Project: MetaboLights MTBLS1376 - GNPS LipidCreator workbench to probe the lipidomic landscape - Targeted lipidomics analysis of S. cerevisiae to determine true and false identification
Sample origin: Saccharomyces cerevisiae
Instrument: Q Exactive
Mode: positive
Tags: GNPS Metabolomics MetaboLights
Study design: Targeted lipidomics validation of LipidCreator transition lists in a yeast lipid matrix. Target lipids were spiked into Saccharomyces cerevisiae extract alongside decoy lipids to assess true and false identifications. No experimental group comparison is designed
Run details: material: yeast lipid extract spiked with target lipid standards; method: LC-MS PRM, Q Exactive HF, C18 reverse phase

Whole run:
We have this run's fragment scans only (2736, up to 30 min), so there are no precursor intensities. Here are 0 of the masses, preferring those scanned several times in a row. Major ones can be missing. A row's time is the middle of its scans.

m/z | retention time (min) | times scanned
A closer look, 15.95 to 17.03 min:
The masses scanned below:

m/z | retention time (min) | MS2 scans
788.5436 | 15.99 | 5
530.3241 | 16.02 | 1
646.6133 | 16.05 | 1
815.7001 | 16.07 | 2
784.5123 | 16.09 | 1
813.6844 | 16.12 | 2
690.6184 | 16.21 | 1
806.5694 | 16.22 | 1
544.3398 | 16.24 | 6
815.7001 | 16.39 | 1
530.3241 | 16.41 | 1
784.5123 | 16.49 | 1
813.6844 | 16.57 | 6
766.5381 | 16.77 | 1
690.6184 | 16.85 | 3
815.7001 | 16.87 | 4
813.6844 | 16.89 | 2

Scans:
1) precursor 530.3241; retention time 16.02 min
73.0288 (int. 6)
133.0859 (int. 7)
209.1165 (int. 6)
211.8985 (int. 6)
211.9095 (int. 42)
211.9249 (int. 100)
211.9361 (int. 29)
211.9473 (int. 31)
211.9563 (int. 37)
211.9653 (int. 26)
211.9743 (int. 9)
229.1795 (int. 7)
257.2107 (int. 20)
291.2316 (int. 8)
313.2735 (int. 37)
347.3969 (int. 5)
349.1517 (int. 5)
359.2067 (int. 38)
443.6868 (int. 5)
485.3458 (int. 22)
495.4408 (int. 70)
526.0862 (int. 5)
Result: Low-mass fragments fit 133.0859 C6H13O3+, 73.0288 C3H5O2+.

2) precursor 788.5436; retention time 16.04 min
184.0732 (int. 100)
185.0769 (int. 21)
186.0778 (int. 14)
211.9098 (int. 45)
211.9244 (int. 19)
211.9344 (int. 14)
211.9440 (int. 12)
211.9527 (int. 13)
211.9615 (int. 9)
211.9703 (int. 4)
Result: Tentative composition C42H79NO10P+.

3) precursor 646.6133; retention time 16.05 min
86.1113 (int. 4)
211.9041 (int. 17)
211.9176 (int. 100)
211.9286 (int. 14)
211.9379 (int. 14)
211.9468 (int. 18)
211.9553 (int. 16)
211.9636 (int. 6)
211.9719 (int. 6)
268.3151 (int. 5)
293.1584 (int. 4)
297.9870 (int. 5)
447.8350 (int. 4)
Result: Reads as inorganic or metal-containing ion. This scan alone may not settle the call.

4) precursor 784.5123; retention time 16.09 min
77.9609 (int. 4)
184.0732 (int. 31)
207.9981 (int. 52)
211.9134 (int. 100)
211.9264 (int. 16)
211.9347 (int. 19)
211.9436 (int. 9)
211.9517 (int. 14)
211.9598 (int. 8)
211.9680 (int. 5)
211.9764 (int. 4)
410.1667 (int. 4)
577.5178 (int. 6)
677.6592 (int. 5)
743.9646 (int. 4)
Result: Tentative composition C42H75NO10P+. Much of the strong signal is not assigned to this ion.

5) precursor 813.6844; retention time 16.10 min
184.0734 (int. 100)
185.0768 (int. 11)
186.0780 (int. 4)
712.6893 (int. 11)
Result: SM 42:2;O2, C47H93N2O6P, [M+H]+; sphingomyelin by its class-specific fragments.
Assigned peaks:
  184.0734 C5H15NO4P+

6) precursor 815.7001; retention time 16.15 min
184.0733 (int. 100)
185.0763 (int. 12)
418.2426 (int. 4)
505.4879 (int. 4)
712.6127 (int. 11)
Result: Fragments are those of a sphingomyelin. Mass fits SM 42:1;O2, C47H95N2O6P, as [M+H]+.
Assigned peaks:
  184.0733 C5H15NO4P+

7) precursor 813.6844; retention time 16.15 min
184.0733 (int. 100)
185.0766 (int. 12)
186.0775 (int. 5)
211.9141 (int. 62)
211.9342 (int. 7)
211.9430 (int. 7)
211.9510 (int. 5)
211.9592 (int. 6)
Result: Fragments are those of a sphingomyelin. Mass fits SM 42:2;O2, C47H93N2O6P, as [M+H]+.
Assigned peaks:
  184.0733 C5H15NO4P+

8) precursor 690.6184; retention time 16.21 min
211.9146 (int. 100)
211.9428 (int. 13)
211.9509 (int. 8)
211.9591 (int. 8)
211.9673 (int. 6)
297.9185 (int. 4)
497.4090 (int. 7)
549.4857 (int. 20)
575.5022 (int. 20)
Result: Reads as inorganic or metal-containing ion.

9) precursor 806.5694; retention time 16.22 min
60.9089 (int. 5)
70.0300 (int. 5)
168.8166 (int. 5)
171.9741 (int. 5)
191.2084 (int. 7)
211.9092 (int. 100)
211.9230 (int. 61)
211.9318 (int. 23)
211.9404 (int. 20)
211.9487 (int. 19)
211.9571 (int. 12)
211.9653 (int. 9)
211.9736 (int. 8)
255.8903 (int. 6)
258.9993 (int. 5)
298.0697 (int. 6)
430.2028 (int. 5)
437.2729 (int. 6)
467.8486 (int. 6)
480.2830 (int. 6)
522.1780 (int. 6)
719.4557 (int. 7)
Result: Tentative composition C46H81NO8P+. The call may need more than this one scan. Much of the strong signal is not assigned to this ion.

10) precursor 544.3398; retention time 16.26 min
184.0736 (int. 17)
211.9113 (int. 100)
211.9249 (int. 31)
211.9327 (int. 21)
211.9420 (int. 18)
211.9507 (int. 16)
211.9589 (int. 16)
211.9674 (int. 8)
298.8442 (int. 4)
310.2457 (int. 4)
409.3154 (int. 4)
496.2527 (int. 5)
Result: Tentative composition C28H51NO7P+. This scan alone may not settle the call. Much of the strong signal is not assigned to this ion.

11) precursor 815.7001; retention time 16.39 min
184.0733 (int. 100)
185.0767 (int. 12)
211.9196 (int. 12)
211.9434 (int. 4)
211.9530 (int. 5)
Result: Fragments are those of a sphingomyelin. Mass fits SM 42:1;O2, C47H95N2O6P, as [M+H]+.
Assigned peaks:
  184.0733 C5H15NO4P+

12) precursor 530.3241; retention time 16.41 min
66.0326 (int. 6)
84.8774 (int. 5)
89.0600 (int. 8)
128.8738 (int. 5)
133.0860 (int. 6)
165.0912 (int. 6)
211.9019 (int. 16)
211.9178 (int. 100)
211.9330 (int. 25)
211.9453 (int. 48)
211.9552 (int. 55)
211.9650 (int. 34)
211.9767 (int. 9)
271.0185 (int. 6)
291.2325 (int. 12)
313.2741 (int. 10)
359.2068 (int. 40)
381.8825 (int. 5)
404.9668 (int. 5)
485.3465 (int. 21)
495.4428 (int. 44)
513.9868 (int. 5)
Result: Low-mass fragments fit 165.0912 C10H13O2+, 133.0860 C6H13O3+, 89.0600 C4H9O2+.

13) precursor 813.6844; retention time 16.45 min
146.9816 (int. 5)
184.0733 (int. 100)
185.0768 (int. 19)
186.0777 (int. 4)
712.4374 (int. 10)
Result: Ion C47H94N2O6P+, likely [M+H]+ of C47H93N2O6P; structure open. Class: Sphingolipids.
Assigned peaks:
  184.0733 C5H15NO4P+

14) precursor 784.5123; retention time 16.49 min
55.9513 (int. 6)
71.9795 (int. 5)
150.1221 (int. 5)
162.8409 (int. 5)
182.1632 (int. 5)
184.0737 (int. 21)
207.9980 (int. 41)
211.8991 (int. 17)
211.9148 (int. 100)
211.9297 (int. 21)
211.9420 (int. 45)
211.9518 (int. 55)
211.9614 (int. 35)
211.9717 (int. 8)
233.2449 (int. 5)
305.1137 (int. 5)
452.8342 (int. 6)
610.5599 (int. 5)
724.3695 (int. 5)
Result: Tentative composition C42H75NO10P+. The call may need more than this one scan. Much of the strong signal is not assigned to this ion.

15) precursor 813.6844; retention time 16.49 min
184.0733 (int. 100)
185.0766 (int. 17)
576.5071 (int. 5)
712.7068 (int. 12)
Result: sphingomyelin; SM 42:2;O2; C47H93N2O6P; [M+H]+.
Assigned peaks:
  184.0733 C5H15NO4P+

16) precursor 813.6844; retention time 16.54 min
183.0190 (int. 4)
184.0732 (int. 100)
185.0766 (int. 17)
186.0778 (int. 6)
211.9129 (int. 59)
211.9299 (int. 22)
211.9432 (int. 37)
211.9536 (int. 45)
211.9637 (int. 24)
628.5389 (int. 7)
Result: Likely the lipid SM 42:2;O2 (C47H93N2O6P, [M+H]+). Much of the strong signal is not assigned to this ion.

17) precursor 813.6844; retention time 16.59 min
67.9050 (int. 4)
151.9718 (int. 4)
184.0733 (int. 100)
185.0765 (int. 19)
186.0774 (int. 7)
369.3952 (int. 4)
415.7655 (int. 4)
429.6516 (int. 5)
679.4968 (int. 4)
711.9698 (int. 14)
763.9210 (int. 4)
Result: SM 42:2;O2, C47H93N2O6P, [M+H]+; sphingomyelin by its class-specific fragments.
Assigned peaks:
  184.0733 C5H15NO4P+

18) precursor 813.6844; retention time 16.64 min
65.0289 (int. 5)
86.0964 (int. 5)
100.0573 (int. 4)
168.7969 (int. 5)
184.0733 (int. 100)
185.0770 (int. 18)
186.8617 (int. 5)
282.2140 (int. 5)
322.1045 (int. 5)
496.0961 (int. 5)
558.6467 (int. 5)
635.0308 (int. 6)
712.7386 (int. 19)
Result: [M+H]+ of SM 42:2;O2, C47H93N2O6P (rule-based lipid annotation).
Assigned peaks:
  86.0964 C5H12N+
  184.0733 C5H15NO4P+

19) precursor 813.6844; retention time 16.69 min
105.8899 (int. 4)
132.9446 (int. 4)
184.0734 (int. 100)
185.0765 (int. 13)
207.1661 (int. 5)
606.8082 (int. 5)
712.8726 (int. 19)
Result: Fragments are those of a sphingomyelin. Mass fits SM 42:2;O2, C47H93N2O6P, as [M+H]+.
Assigned peaks:
  184.0734 C5H15NO4P+

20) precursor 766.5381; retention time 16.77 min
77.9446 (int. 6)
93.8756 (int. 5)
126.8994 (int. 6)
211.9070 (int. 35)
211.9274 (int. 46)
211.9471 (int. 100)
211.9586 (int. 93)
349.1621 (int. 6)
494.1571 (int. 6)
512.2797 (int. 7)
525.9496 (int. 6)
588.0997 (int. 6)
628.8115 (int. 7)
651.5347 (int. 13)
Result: Tentative composition C43H77NO8P+. The call may need more than this one scan. Much of the strong signal is not assigned to this ion.

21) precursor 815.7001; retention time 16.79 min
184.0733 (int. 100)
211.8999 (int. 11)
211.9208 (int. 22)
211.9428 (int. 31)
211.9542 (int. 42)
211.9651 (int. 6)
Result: Lipid: SM 42:1;O2 (C47H95N2O6P, [M+H]+).
Assigned peaks:
  184.0733 C5H15NO4P+

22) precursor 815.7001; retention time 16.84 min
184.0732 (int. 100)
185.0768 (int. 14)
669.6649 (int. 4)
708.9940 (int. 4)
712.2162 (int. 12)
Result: Fragments are those of a sphingomyelin. Mass fits SM 42:1;O2, C47H95N2O6P, as [M+H]+.
Assigned peaks:
  184.0732 C5H15NO4P+
  669.6649 C45H85N2O+

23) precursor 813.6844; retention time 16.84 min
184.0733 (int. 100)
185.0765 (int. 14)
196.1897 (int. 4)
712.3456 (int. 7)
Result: sphingomyelin; SM 42:2;O2; C47H93N2O6P; [M+H]+. Sum composition; the individual chains are not resolved.
Assigned peaks:
  184.0733 C5H15NO4P+

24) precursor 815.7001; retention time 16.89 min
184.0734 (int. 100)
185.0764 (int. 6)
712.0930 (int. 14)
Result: Fragments are those of a sphingomyelin. Mass fits SM 42:1;O2, C47H95N2O6P, as [M+H]+.
Assigned peaks:
  184.0734 C5H15NO4P+

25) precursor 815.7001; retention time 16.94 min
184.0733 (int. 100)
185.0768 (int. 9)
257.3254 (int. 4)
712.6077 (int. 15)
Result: SM 42:1;O2, C47H95N2O6P, [M+H]+; sphingomyelin by its class-specific fragments.
Assigned peaks:
  184.0733 C5H15NO4P+

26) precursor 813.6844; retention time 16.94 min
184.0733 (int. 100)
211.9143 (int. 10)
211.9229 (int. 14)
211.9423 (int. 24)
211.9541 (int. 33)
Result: SM 42:2;O2, C47H93N2O6P, [M+H]+; sphingomyelin by its class-specific fragments.
Assigned peaks:
  184.0733 C5H15NO4P+

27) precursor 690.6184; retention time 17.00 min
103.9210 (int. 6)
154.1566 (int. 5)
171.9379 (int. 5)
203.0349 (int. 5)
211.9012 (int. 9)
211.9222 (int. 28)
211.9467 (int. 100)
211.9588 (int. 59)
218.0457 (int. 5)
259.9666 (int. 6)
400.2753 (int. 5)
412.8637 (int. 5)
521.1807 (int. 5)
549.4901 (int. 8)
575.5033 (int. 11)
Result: Reads as inorganic or metal-containing ion.

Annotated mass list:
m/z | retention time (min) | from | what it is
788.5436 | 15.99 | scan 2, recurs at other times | tentatively C42H79NO10P+ (perhaps background, or a peak's tail)
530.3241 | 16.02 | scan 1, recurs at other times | unknown (perhaps background, or a peak's tail)
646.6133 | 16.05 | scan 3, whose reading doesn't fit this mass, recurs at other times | unknown (perhaps background, or a peak's tail)
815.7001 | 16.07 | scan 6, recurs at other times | SM 42:1;O2, C47H95N2O6P [M+H]+ (perhaps background, or a peak's tail)
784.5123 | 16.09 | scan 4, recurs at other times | tentatively C42H75NO10P+ (the spectrum may be mixed) (perhaps background, or a peak's tail)
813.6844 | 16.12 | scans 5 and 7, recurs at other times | SM 42:2;O2, C47H93N2O6P [M+H]+ (perhaps background, or a peak's tail)
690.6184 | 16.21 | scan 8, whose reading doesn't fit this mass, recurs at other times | unknown (perhaps background, or a peak's tail)
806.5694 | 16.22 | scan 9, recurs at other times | tentatively C46H81NO8P+ (the spectrum may be mixed) (perhaps background, or a peak's tail)
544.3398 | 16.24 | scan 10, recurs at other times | tentatively C28H51NO7P+ (the spectrum may be mixed) (perhaps background, or a peak's tail)
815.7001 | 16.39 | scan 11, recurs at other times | SM 42:1;O2, C47H95N2O6P [M+H]+ (perhaps background, or a peak's tail)
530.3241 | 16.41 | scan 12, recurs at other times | unknown (perhaps background, or a peak's tail)
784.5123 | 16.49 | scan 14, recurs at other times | tentatively C42H75NO10P+ (the spectrum may be mixed) (perhaps background, or a peak's tail)
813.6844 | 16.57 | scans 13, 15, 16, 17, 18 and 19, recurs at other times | SM 42:2;O2, C47H93N2O6P [M+H]+ (perhaps background, or a peak's tail)
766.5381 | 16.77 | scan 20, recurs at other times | tentatively C43H77NO8P+ (the spectrum may be mixed) (perhaps background, or a peak's tail)
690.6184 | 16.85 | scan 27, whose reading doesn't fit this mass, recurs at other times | unknown (perhaps background, or a peak's tail)
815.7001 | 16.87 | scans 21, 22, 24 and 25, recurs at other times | SM 42:1;O2, C47H95N2O6P [M+H]+ (perhaps background, or a peak's tail)
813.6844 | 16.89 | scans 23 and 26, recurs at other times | SM 42:2;O2, C47H93N2O6P [M+H]+ (perhaps background, or a peak's tail)